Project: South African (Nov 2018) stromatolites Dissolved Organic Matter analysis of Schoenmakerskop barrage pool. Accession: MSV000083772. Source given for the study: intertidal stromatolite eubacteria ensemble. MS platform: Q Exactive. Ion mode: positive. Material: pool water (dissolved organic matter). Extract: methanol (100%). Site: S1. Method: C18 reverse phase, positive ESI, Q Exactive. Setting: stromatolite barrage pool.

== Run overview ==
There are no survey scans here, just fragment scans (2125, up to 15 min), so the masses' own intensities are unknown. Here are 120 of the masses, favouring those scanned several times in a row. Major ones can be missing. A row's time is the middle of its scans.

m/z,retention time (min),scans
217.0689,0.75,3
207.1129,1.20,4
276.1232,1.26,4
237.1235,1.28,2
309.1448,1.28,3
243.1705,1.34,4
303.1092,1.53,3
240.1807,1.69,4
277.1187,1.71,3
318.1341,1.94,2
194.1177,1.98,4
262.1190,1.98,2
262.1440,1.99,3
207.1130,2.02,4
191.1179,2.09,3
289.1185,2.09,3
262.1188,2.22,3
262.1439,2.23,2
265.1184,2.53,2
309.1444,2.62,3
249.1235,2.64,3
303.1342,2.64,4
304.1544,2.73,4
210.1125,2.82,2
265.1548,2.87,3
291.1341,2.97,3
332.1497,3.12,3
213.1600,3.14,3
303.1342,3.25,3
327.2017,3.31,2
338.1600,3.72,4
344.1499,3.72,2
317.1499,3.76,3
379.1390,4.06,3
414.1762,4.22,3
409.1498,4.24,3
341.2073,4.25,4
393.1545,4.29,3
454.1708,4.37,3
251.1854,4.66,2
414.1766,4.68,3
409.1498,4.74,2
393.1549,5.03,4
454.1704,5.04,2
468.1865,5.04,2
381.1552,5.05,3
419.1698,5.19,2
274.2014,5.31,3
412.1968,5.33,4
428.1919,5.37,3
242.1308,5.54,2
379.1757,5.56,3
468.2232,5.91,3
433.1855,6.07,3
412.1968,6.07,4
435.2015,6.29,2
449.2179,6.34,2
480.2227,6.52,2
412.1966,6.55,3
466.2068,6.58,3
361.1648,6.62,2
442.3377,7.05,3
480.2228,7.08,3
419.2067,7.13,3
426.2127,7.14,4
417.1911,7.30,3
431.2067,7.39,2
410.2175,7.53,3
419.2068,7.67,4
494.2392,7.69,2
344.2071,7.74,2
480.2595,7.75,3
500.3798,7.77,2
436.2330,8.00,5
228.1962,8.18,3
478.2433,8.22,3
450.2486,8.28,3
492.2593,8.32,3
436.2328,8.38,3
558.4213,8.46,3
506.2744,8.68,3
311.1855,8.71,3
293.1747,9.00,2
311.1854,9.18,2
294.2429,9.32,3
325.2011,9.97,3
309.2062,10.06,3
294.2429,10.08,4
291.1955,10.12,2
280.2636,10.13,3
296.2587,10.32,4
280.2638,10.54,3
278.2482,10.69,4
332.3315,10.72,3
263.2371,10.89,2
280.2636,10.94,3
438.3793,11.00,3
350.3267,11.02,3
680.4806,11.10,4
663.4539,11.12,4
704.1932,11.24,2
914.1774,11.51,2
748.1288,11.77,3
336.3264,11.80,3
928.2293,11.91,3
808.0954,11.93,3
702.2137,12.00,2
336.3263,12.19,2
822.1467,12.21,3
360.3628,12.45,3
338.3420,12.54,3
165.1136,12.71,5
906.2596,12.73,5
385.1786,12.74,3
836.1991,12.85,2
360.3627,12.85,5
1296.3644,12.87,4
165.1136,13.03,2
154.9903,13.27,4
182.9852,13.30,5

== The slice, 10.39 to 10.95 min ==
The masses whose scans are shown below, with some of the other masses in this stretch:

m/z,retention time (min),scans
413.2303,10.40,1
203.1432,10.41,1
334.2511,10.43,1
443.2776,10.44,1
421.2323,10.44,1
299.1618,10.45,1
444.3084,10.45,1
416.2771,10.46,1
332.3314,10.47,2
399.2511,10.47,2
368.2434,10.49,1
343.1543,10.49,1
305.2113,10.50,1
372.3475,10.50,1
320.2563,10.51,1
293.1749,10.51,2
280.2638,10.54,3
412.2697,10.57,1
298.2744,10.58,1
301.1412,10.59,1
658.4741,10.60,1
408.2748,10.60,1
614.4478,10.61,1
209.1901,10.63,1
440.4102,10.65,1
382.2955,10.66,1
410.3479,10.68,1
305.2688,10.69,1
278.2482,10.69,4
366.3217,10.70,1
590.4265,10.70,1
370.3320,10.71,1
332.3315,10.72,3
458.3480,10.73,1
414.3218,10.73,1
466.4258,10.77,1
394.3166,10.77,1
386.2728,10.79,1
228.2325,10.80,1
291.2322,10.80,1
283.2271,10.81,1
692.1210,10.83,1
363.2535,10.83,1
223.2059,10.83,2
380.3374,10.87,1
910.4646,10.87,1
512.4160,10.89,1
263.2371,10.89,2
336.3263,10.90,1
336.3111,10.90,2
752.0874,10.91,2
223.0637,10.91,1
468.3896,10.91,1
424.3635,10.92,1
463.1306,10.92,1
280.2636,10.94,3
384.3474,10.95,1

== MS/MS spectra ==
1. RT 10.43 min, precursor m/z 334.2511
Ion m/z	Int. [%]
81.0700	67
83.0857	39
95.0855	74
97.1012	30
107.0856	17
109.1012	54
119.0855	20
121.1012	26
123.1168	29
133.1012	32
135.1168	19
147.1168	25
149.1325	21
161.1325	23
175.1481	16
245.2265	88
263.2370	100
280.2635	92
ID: Small ions: 161.1325 C12H17+, 149.1325 C11H17+, 147.1168 C11H15+, 135.1168 C10H15+, 133.1012 C10H13+, 123.1168 C9H15+, 121.1012 C9H13+, 119.0855 C9H11+, 109.1012 C8H13+, 107.0856 C8H11+, 97.1012 C7H13+, 95.0855 C7H11+, 83.0857 C6H11+, 81.0700 C6H9+.

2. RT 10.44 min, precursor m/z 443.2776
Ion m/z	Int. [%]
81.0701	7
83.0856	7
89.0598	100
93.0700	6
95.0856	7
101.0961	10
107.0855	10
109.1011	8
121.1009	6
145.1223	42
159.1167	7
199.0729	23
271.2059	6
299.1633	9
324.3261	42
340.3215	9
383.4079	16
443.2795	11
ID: Tentative composition C20H44O8P+. (p = 0.53).
Peaks: m/z 443.2795 C20H44O8P+ precursor; m/z 199.0729 C6H16O5P+; m/z 159.1167 C12H15+; m/z 145.1223 C8H17O2+; m/z 121.1009 C9H13+; m/z 109.1011 C8H13+; m/z 107.0855 C8H11+; m/z 101.0961 C6H13O+; m/z 95.0856 C7H11+; m/z 93.0700 C7H9+; m/z 89.0598 C4H9O2+; m/z 83.0856 C6H11+; m/z 81.0701 C6H9+

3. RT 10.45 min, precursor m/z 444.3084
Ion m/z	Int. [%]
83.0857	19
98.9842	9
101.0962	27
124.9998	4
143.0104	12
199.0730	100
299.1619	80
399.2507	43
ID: Ion C20H47NO7P+, likely [M+NH4]+ of C20H43O7P; structure open. (p = 0.85).
Candidates for C20H43O7P [M+NH4]+, with the chance of each: CCCCCCOCCOP(=O)(OCCOCCCC)OCCOCCCC (in silico): 10%; not listed: 90%
Peaks: m/z 399.2507 C18H40O7P+ (loss of C2H7N); m/z 299.1619 C12H28O6P+; m/z 199.0730 C6H16O5P+; m/z 143.0104 C2H8O5P+; m/z 124.9998 C2H6O4P+; m/z 101.0962 C6H13O+; m/z 98.9842 H4O4P+; m/z 83.0857 C6H11+

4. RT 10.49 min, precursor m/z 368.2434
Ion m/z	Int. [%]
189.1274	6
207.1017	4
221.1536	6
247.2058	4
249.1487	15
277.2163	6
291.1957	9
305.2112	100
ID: Ion formula C20H34NO5+; adduct and structure open. (p = 0.99).
Peaks: m/z 305.2112 C19H29O3+ (loss of CH5NO2); m/z 291.1957 C18H27O3+ (loss of C2H7NO2); m/z 277.2163 C18H29O2+ (loss of C2H5NO3); m/z 249.1487 C15H21O3+; m/z 247.2058 C17H27O+; m/z 221.1536 C14H21O2+; m/z 207.1017 C12H15O3+; m/z 189.1274 C13H17O+

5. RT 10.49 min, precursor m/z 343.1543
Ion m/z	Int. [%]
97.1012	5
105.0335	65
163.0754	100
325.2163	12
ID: Tentatively Di(propylene glycol) dibenzoate, CC(COCC(C)OC(=O)c1ccccc1)OC(=O)c1ccccc1 (C20H22O5, [M+H]+). (p = 0.58).
Candidates for C20H22O5 [M+H]+, with the chance of each: Di(propylene glycol) dibenzoate, CC(COCC(C)OC(=O)c1ccccc1)OC(=O)c1ccccc1: 58%; 2-(2-benzoyloxypropoxy)propyl benzoate, CC(COC(=O)c1ccccc1)OCC(C)OC(=O)c1ccccc1: 11%; 3-(3-benzoyloxypropoxy)propyl benzoate, O=C(OCCCOCCCOC(=O)c1ccccc1)c1ccccc1: 10%; 2-(1-benzoyloxypropan-2-yloxy)propyl benzoate, CC(COC(=O)c1ccccc1)OC(C)COC(=O)c1ccccc1: 9%; not listed: 12%
Peaks: m/z 163.0754 C10H11O2+; m/z 105.0335 C7H5O+; m/z 97.1012 C7H13+

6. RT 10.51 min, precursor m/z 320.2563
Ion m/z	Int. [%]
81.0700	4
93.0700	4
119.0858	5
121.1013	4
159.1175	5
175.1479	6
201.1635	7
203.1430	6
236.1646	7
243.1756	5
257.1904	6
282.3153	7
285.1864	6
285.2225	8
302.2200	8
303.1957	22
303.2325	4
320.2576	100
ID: Tentative composition C18H35NNaO2+. This ion alone may not settle the call.

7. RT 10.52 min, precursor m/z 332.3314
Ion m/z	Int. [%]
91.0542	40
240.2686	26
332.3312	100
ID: [M]+ of C23H42N: Benzyl-dimethyl-tetradecylammonium, CCCCCCCCCCCCCC[N+](C)(C)Cc1ccccc1, or an isomer much like it. (p = 0.99). Class: Benzene and substituted derivatives.
Peaks: m/z 332.3312 C23H42N+ precursor; m/z 240.2686 C16H34N+ (loss of C7H8); m/z 91.0542 C7H7+

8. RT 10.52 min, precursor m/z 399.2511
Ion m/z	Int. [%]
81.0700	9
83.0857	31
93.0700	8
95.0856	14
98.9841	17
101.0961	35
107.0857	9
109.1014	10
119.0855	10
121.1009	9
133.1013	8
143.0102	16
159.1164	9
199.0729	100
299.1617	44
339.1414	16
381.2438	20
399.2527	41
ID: [M+H]+ of C18H39O7P, probably Tri(butoxyethyl)phosphate, CCCCOCCOP(=O)(OCCOCCCC)OCCOCCCC. (p = 0.77).
Candidates for C18H39O7P [M+H]+, with the chance of each: Tri(butoxyethyl)phosphate, CCCCOCCOP(=O)(OCCOCCCC)OCCOCCCC: 77%; tris[2-(2-methylpropoxy)ethyl] phosphate, CC(C)COCCOP(=O)(OCCOCC(C)C)OCCOCC(C)C: 4%; not listed: 19%
Peaks: m/z 399.2527 C18H40O7P+ precursor; m/z 299.1617 C12H28O6P+ (*OP(=O)(OCCOCCCC)OCCOCCCC); m/z 199.0729 C6H16O5P+; m/z 159.1164 C12H15+; m/z 143.0102 C2H8O5P+; m/z 133.1013 C10H13+; m/z 121.1009 C9H13+; m/z 119.0855 C9H11+; m/z 109.1014 C8H13+; m/z 107.0857 C8H11+; m/z 101.0961 C6H13O+ (*CCOCCCC); m/z 98.9841 H4O4P+; m/z 95.0856 C7H11+; m/z 93.0700 C7H9+; m/z 83.0857 C6H11+; m/z 81.0700 C6H9+

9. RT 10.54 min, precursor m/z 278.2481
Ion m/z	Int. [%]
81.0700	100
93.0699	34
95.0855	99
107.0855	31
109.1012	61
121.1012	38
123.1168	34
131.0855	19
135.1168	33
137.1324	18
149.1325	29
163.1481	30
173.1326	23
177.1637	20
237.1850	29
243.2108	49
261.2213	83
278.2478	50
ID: Ion formula C18H32NO+; adduct and structure open. (p = 0.96).
Peaks: m/z 278.2478 C18H32NO+ precursor; m/z 261.2213 C18H29O+ (loss of NH3); m/z 243.2108 C18H27+ (loss of H2O + NH3); m/z 177.1637 C13H21+; m/z 163.1481 C12H19+; m/z 149.1325 C11H17+; m/z 137.1324 C10H17+; m/z 135.1168 C10H15+; m/z 131.0855 C10H11+; m/z 123.1168 C9H15+; m/z 121.1012 C9H13+; m/z 109.1012 C8H13+; m/z 107.0855 C8H11+; m/z 95.0855 C7H11+; m/z 93.0699 C7H9+; m/z 81.0700 C6H9+

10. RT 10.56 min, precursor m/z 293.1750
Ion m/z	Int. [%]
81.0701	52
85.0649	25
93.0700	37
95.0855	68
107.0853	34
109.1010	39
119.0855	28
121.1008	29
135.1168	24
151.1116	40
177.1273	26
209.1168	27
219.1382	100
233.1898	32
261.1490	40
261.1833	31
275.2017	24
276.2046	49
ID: Ion formula C17H25O4+; adduct and structure open. (p = 0.99).
Peaks: m/z 261.1490 C16H21O3+ (loss of CH4O); m/z 219.1382 C14H19O2+ (loss of C3H6O2); m/z 209.1168 C12H17O3+ (loss of C5H8O); m/z 177.1273 C12H17O+; m/z 151.1116 C10H15O+; m/z 135.1168 C10H15+; m/z 121.1008 C9H13+; m/z 119.0855 C9H11+; m/z 109.1010 C8H13+; m/z 107.0853 C8H11+; m/z 95.0855 C7H11+; m/z 93.0700 C7H9+; m/z 85.0649 C5H9O+; m/z 81.0701 C6H9+

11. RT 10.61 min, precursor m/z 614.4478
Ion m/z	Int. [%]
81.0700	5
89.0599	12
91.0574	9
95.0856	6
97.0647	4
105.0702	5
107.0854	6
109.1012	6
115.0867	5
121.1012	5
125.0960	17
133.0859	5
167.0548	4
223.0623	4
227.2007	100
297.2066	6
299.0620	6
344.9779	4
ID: Likely CCCCCCCCCCCC(=O)OCCOCCOCCOCCOCCOCCOCCOCCOCCO or a close isomer (C30H60O11, [M+NH4]+). (p = 0.72).
Peaks: m/z 297.2066 C17H29O4+; m/z 227.2007 C14H27O2+; m/z 167.0548 C5H11O6+; m/z 133.0859 C6H13O3+; m/z 125.0960 C8H13O+; m/z 121.1012 C9H13+; m/z 109.1012 C8H13+; m/z 107.0854 C8H11+; m/z 105.0702 C8H9+; m/z 97.0647 C6H9O+; m/z 95.0856 C7H11+; m/z 89.0599 C4H9O2+; m/z 81.0700 C6H9+

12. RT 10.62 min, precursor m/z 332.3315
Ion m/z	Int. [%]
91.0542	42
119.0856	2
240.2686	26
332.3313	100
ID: [M]+ of C23H42N: Benzyl-dimethyl-tetradecylammonium, CCCCCCCCCCCCCC[N+](C)(C)Cc1ccccc1, or an isomer much like it. (p = 0.99).
Peaks: m/z 332.3313 C23H42N+ precursor; m/z 240.2686 C16H34N+ (loss of C7H8); m/z 119.0856 C9H11+; m/z 91.0542 C7H7+

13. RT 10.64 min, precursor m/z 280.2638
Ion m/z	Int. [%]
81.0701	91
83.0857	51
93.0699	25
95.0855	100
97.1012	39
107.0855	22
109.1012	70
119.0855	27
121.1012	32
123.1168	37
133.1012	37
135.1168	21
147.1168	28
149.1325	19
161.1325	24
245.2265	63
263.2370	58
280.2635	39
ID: Ion formula C18H34NO+; adduct and structure open. (p = 0.99).
Peaks: m/z 280.2635 C18H34NO+ precursor; m/z 263.2370 C18H31O+ (loss of NH3); m/z 245.2265 C18H29+ (loss of H2O + NH3); m/z 149.1325 C11H17+; m/z 147.1168 C11H15+; m/z 135.1168 C10H15+; m/z 133.1012 C10H13+; m/z 123.1168 C9H15+; m/z 121.1012 C9H13+; m/z 119.0855 C9H11+; m/z 109.1012 C8H13+; m/z 107.0855 C8H11+; m/z 97.1012 C7H13+; m/z 95.0855 C7H11+; m/z 93.0699 C7H9+; m/z 83.0857 C6H11+; m/z 81.0701 C6H9+

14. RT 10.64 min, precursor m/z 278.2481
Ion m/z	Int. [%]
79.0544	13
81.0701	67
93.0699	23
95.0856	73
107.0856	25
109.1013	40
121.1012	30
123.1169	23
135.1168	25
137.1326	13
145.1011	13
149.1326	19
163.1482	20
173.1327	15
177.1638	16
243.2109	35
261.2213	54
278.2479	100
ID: Ion formula C18H32NO+; adduct and structure open. (p = 0.96).
Peaks: m/z 278.2479 C18H32NO+ precursor; m/z 261.2213 C18H29O+ (loss of NH3); m/z 243.2109 C18H27+ (loss of H2O + NH3); m/z 177.1638 C13H21+; m/z 163.1482 C12H19+; m/z 149.1326 C11H17+; m/z 145.1011 C11H13+; m/z 137.1326 C10H17+; m/z 135.1168 C10H15+; m/z 123.1169 C9H15+; m/z 121.1012 C9H13+; m/z 109.1013 C8H13+; m/z 107.0856 C8H11+; m/z 95.0856 C7H11+; m/z 93.0699 C7H9+; m/z 81.0701 C6H9+; m/z 79.0544 C6H7+

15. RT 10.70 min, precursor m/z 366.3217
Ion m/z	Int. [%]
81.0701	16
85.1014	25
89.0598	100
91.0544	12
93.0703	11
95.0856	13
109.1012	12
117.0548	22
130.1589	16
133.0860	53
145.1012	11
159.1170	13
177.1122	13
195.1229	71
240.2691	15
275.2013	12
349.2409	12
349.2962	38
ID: [M+NH4]+ of C19H40O5; a weak lead is 2-[2-[2-(2-undecoxyethoxy)ethoxy]ethoxy]ethanol, CCCCCCCCCCCOCCOCCOCCOCCO or something close to it. (p = 0.51).
Candidates for C19H40O5 [M+NH4]+, with the chance of each: 2-[2-[2-(2-undecoxyethoxy)ethoxy]ethoxy]ethanol, CCCCCCCCCCCOCCOCCOCCOCCO: 26%; not listed: 74%
Peaks: m/z 240.2691 C16H34N+; m/z 195.1229 C8H19O5+; m/z 159.1170 C12H15+; m/z 145.1012 C11H13+; m/z 117.0548 C5H9O3+; m/z 109.1012 C8H13+; m/z 95.0856 C7H11+; m/z 93.0703 C7H9+; m/z 91.0544 C7H7+; m/z 85.1014 C6H13+; m/z 81.0701 C6H9+

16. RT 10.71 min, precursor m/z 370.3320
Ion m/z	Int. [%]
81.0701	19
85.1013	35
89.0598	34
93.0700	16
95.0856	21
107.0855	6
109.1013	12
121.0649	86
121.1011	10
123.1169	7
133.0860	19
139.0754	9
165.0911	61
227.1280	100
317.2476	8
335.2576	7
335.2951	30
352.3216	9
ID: Tentative composition C22H44NO3+. (p = 0.69).
Peaks: m/z 352.3216 C22H42NO2+ (loss of H2O); m/z 335.2951 C22H39O2+ (loss of H2O + NH3); m/z 165.0911 C10H13O2+; m/z 139.0754 C8H11O2+; m/z 123.1169 C9H15+; m/z 121.1011 C9H13+; m/z 121.0649 C8H9O+; m/z 109.1013 C8H13+; m/z 107.0855 C8H11+; m/z 95.0856 C7H11+; m/z 93.0700 C7H9+; m/z 85.1013 C6H13+; m/z 81.0701 C6H9+

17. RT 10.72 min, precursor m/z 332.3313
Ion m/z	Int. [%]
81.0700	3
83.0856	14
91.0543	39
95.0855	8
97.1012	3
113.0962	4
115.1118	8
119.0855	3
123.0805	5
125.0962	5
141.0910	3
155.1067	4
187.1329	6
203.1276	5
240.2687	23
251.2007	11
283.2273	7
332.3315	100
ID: Likely Benzyl-dimethyl-tetradecylammonium, CCCCCCCCCCCCCC[N+](C)(C)Cc1ccccc1 or a close isomer (C23H42N, [M]+). (p = 0.79). Class: Benzene and substituted derivatives.
Candidates for C23H42N [M]+, with the chance of each: Benzyl-dimethyl-tetradecylammonium, CCCCCCCCCCCCCC[N+](C)(C)Cc1ccccc1: 34%; not listed: 66%
Peaks: m/z 332.3315 C23H42N+ precursor; m/z 240.2687 C16H34N+ (loss of C7H8); m/z 119.0855 C9H11+; m/z 97.1012 C7H13+; m/z 95.0855 C7H11+; m/z 91.0543 C7H7+; m/z 83.0856 C6H11+; m/z 81.0700 C6H9+

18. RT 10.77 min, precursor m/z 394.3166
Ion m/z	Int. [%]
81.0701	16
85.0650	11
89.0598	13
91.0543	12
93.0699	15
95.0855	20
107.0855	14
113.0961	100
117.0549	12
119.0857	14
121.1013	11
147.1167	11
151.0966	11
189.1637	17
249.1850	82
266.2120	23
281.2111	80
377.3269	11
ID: Ion C20H44NO6+, likely [M+NH4]+ of C20H40O6; structure open. A better scan would help confirm this. (p = 0.86).
Peaks: m/z 281.2111 C17H29O3+; m/z 189.1637 C14H21+; m/z 151.0966 C6H15O4+; m/z 147.1167 C11H15+; m/z 121.1013 C9H13+; m/z 119.0857 C9H11+; m/z 117.0549 C5H9O3+; m/z 113.0961 C7H13O+; m/z 107.0855 C8H11+; m/z 95.0855 C7H11+; m/z 93.0699 C7H9+; m/z 91.0543 C7H7+; m/z 89.0598 C4H9O2+; m/z 85.0650 C5H9O+; m/z 81.0701 C6H9+

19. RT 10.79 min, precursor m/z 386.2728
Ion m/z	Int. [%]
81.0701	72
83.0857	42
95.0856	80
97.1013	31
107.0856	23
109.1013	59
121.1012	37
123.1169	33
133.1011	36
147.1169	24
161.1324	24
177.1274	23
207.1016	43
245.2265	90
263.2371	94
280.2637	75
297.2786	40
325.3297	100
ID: Small ions: 161.1324 C12H17+, 147.1169 C11H15+, 133.1011 C10H13+, 123.1169 C9H15+, 121.1012 C9H13+, 109.1013 C8H13+, 107.0856 C8H11+, 97.1013 C7H13+, 95.0856 C7H11+, 83.0857 C6H11+, 81.0701 C6H9+.

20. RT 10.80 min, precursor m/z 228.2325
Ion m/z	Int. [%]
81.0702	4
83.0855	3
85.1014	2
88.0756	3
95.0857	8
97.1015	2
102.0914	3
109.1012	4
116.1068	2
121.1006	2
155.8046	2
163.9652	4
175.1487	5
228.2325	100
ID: Ion C14H30NO+, likely [M+H]+ of C14H29NO; structure open. (p = 0.89).
Candidates for C14H29NO [M+H]+, with the chance of each: Tetradecanamide, CCCCCCCCCCCCCC(N)=O: 16%; NN-Dimethyllauramide, CCCCCCCCCCCC(=O)N(C)C: 4%; not listed: 80%
Peaks: m/z 228.2325 C14H30NO+ precursor; m/z 121.1006 C9H13+; m/z 116.1068 C6H14NO+; m/z 109.1012 C8H13+; m/z 102.0914 C5H12NO+; m/z 97.1015 C7H13+; m/z 95.0857 C7H11+; m/z 88.0756 C4H10NO+; m/z 85.1014 C6H13+; m/z 83.0855 C6H11+; m/z 81.0702 C6H9+

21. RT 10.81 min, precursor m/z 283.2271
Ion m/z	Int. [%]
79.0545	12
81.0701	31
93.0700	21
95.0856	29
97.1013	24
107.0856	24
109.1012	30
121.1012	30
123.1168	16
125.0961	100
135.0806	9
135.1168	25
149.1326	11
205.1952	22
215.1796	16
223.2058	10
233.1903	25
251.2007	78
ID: Tentatively the lipid FA 16:2;O methyl ester (C17H30O3, [M+H]+). (p = 0.83).
Peaks: m/z 251.2007 C16H27O2+ (loss of CH4O); m/z 233.1903 C16H25O+; m/z 223.2058 C15H27O+ (loss of C2H4O2); m/z 215.1796 C16H23+; m/z 205.1952 C15H25+ (loss of C2H6O3); m/z 149.1326 C11H17+; m/z 135.1168 C10H15+; m/z 135.0806 C9H11O+; m/z 125.0961 C8H13O+; m/z 123.1168 C9H15+; m/z 121.1012 C9H13+; m/z 109.1012 C8H13+; m/z 107.0856 C8H11+; m/z 97.1013 C7H13+; m/z 95.0856 C7H11+; m/z 93.0700 C7H9+; m/z 81.0701 C6H9+; m/z 79.0545 C6H7+

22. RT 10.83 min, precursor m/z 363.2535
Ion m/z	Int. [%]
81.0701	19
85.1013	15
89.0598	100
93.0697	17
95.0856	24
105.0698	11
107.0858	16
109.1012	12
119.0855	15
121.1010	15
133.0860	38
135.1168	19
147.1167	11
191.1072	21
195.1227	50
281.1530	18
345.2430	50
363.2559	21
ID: Ion C22H35O4+, likely [M+H]+ of C22H34O4; structure open. (p = 0.89).
Peaks: m/z 363.2559 C22H35O4+ precursor; m/z 345.2430 C22H33O3+ (loss of H2O); m/z 191.1072 C12H15O2+; m/z 147.1167 C11H15+; m/z 135.1168 C10H15+; m/z 121.1010 C9H13+; m/z 119.0855 C9H11+; m/z 109.1012 C8H13+; m/z 107.0858 C8H11+; m/z 105.0698 C8H9+; m/z 95.0856 C7H11+; m/z 93.0697 C7H9+; m/z 85.1013 C6H13+; m/z 81.0701 C6H9+

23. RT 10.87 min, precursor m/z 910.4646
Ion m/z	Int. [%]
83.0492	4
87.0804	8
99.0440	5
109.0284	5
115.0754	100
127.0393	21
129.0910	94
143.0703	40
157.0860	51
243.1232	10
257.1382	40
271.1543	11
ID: Small ions: 157.0860 C8H13O3+, 143.0703 C7H11O3+, 129.0910 C7H13O2+, 127.0393 C6H7O3+, 115.0754 C6H11O2+, 109.0284 C6H5O2+, 99.0440 C5H7O2+, 87.0804 C5H11O+.

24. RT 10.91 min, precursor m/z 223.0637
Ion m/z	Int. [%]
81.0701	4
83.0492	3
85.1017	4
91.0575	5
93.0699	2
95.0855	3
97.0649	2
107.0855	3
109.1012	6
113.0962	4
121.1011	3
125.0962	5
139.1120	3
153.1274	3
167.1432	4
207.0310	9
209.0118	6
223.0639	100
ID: Small ions: 125.0962 C8H13O+, 113.0962 C7H13O+, 107.0855 C8H11+, 97.0649 C6H9O+, 95.0855 C7H11+, 93.0699 C7H9+, 85.1017 C6H13+, 83.0492 C5H7O+, 81.0701 C6H9+.

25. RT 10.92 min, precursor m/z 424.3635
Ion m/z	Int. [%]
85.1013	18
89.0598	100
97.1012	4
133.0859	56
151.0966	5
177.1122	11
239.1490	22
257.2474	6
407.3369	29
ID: [M+NH4]+ of C22H46O6; a weak lead is Laureth-5, CCCCCCCCCCCCOCCOCCOCCOCCOCCO or something close to it. (p = 0.54). Class: Organooxygen compounds.
Peaks: m/z 407.3369 C22H47O6+ (loss of NH3); m/z 239.1490 C10H23O6+; m/z 151.0966 C6H15O4+; m/z 97.1012 C7H13+; m/z 85.1013 C6H13+

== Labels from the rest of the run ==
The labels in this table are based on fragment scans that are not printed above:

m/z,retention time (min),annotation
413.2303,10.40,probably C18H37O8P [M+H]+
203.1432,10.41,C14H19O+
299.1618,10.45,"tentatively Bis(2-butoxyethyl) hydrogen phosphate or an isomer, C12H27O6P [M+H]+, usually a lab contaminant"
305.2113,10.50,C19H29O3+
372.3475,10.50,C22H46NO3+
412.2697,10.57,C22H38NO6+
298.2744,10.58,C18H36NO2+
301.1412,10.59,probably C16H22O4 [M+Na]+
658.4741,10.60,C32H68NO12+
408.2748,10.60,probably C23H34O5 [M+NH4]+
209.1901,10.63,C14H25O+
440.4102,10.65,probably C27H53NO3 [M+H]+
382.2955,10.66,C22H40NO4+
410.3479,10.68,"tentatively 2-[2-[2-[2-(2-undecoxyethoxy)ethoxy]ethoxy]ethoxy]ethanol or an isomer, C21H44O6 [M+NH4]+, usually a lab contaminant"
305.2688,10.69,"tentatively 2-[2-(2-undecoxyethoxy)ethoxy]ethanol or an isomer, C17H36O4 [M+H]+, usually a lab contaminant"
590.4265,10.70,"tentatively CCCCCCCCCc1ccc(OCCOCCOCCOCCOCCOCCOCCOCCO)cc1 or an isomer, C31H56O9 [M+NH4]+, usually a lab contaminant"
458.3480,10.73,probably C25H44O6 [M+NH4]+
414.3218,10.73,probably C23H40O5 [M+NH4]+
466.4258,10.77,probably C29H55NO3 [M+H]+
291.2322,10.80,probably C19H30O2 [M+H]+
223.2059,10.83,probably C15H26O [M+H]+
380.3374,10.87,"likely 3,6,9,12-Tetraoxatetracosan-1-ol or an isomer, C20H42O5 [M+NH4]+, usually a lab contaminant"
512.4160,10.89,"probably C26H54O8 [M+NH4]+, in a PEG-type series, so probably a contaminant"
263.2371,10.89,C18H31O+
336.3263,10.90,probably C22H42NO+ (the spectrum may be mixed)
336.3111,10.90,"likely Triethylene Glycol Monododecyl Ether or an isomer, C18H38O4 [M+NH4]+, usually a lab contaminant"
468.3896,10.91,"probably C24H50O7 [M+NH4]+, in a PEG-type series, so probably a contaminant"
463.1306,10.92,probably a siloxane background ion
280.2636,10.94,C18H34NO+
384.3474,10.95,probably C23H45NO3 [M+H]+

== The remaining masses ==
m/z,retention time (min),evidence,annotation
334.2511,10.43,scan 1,not assigned
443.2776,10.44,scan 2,tentatively C20H44O8P+
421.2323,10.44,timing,"probably [M+Na]+ of the molecule that gives 399.2511 (likely Tri(butoxyethyl)phosphate), usually a lab contaminant"
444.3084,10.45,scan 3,probably C20H43O7P [M+NH4]+
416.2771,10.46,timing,"probably [M+NH4]+ of the molecule that gives 399.2511 (likely Tri(butoxyethyl)phosphate), usually a lab contaminant"
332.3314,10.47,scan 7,"Benzyl-dimethyl-tetradecylammonium or an isomer, C23H42N [M]+, usually a lab contaminant"
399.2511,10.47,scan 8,"likely Tri(butoxyethyl)phosphate, C18H39O7P [M+H]+, usually a lab contaminant"
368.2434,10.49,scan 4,C20H34NO5+
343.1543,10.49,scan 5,"tentatively Di(propylene glycol) dibenzoate, C20H22O5 [M+H]+, usually a lab contaminant"
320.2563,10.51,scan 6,tentatively C18H35NNaO2+
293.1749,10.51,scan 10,C17H25O4+
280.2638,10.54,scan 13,C18H34NO+
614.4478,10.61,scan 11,"likely CCCCCCCCCCCC(=O)OCCOCCOCCOCCOCCOCCOCCOCCOCCO or an isomer, C30H60O11 [M+NH4]+, usually a lab contaminant"
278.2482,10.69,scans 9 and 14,C18H32NO+
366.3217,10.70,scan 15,"tentatively 2-[2-[2-(2-undecoxyethoxy)ethoxy]ethoxy]ethanol or an isomer, C19H40O5 [M+NH4]+, usually a lab contaminant"
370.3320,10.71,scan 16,tentatively C22H44NO3+
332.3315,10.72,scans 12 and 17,"Benzyl-dimethyl-tetradecylammonium or an isomer, C23H42N [M]+, usually a lab contaminant"
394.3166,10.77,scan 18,probably C20H40O6 [M+NH4]+
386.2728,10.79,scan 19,not assigned
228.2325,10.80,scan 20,probably C14H29NO [M+H]+
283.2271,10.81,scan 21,"tentatively FA 16:2;O methyl ester, C17H30O3 [M+H]+"
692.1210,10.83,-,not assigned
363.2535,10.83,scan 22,probably C22H34O4 [M+H]+
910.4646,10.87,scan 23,not assigned
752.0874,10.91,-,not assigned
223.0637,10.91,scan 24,not assigned
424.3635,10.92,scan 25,"tentatively Laureth-5 or an isomer, C22H46O6 [M+NH4]+, usually a lab contaminant"

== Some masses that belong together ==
- At 10.47 min, 3 masses probably come from one molecule, likely Tri(butoxyethyl)phosphate (C18H39O7P), usually a lab contaminant: 399.2511 [M+H]+, 421.2323 [M+Na]+ and 416.2771 [M+NH4]+.